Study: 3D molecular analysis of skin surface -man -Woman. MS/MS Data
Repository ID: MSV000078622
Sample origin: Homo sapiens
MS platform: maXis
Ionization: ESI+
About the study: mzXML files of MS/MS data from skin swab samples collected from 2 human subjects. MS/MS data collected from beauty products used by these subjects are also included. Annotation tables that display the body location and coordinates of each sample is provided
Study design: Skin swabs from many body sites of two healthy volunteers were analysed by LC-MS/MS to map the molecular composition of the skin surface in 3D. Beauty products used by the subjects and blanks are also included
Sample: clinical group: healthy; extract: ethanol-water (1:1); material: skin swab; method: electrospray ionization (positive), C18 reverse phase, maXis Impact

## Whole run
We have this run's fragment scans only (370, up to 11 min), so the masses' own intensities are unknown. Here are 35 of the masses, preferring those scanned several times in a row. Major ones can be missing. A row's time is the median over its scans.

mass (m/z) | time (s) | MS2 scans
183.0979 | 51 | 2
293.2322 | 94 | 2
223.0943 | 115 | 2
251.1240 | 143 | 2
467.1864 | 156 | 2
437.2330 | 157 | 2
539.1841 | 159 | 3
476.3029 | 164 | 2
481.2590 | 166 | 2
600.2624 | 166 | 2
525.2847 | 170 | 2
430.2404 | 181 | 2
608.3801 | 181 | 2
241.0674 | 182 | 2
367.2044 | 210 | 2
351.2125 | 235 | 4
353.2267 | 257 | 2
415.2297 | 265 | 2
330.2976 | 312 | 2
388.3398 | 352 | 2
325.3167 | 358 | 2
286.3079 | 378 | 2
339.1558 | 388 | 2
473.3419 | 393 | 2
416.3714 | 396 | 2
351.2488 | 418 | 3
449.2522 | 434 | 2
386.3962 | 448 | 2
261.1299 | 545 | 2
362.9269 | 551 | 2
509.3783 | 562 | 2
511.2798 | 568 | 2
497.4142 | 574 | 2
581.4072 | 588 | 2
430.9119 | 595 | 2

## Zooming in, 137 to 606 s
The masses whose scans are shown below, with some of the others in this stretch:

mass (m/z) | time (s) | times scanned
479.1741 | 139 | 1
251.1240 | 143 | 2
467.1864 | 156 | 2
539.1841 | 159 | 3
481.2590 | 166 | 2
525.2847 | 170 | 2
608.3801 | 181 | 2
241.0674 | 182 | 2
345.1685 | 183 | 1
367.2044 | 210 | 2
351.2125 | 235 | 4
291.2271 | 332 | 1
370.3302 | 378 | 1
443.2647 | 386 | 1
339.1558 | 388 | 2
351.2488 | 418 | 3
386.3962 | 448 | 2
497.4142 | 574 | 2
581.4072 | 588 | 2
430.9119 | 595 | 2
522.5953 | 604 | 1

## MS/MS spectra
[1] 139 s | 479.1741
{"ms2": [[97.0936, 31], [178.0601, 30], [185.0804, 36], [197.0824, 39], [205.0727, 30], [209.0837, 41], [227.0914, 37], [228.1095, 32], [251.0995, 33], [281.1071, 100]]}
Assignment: Best ion formula, uncertain: C20H31O13+. This scan alone may not settle the call. Some main peaks are unassigned, so the spectrum may be mixed.

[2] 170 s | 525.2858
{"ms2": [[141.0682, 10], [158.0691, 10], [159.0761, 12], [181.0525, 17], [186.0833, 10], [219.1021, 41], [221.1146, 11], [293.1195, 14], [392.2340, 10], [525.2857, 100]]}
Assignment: Best ion formula, uncertain: C22H46NaO12+. This ion alone may not settle the call.

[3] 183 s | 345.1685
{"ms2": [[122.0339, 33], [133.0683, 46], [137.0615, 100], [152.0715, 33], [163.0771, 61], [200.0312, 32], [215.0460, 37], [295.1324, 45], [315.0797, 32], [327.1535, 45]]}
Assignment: Best ion formula, uncertain: C20H25O5+. Some main peaks are unassigned, so the spectrum may be mixed.

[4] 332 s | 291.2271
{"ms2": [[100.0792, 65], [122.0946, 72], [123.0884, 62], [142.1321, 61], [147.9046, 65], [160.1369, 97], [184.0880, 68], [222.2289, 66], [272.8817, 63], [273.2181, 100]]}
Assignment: Best ion formula, uncertain: C17H32NaO2+. This ion alone may not settle the call. Some main peaks are unassigned, so the spectrum may be mixed.

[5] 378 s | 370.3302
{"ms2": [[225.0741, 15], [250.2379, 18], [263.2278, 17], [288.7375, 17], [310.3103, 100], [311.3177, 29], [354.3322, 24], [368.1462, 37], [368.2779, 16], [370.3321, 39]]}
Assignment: Best ion formula, uncertain: C22H44NO3+. Some main peaks are unassigned, so the spectrum may be mixed.

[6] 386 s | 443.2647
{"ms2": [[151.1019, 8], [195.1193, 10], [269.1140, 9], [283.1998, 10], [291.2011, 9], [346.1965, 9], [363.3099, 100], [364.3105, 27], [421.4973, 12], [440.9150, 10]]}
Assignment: Tentatively CCCCCCCCCCCCOCCOCCOCCOCCOS(=O)(=O)O or a related isomer (C20H42O8S, [M+H]+). Likely class: Organic sulfuric acids and derivatives. This scan alone may not settle the call.
Peaks: m/z 195.1193 C12H19S+ | m/z 291.2011 C15H31O3S+ | m/z 363.3099 C20H43O5+ (loss of SO3)

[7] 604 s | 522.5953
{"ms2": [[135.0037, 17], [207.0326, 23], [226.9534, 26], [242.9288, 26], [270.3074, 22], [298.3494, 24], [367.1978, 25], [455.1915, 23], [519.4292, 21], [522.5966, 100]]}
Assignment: Best ion formula, uncertain: C36H76N+. This scan alone may not settle the call. Some main peaks are unassigned, so the spectrum may be mixed.

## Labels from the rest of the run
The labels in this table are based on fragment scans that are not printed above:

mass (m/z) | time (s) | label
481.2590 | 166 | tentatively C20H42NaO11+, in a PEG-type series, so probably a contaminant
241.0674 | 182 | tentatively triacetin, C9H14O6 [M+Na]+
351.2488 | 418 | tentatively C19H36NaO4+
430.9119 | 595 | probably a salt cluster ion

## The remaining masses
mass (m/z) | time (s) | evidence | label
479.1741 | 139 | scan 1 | tentatively C20H31O13+ (the spectrum may be mixed)
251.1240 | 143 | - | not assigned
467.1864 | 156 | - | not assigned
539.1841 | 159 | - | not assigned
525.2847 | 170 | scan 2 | tentatively C22H46NaO12+, in a PEG-type series, so probably a contaminant
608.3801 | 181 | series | likely an ethoxylated polymer, one of a series 44.026 Da apart in neutral mass
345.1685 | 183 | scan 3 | tentatively C20H25O5+ (the spectrum may be mixed)
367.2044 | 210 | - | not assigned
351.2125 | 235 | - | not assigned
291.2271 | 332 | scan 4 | tentatively C17H32NaO2+ (the spectrum may be mixed)
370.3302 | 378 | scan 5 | tentatively C22H44NO3+ (the spectrum may be mixed)
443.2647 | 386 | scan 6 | tentatively CCCCCCCCCCCCOCCOCCOCCOCCOS(=O)(=O)O or an isomer, C20H42O8S [M+H]+, usually a lab contaminant
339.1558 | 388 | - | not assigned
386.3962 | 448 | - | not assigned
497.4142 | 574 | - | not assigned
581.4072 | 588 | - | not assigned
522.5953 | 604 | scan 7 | tentatively C36H76N+ (the spectrum may be mixed)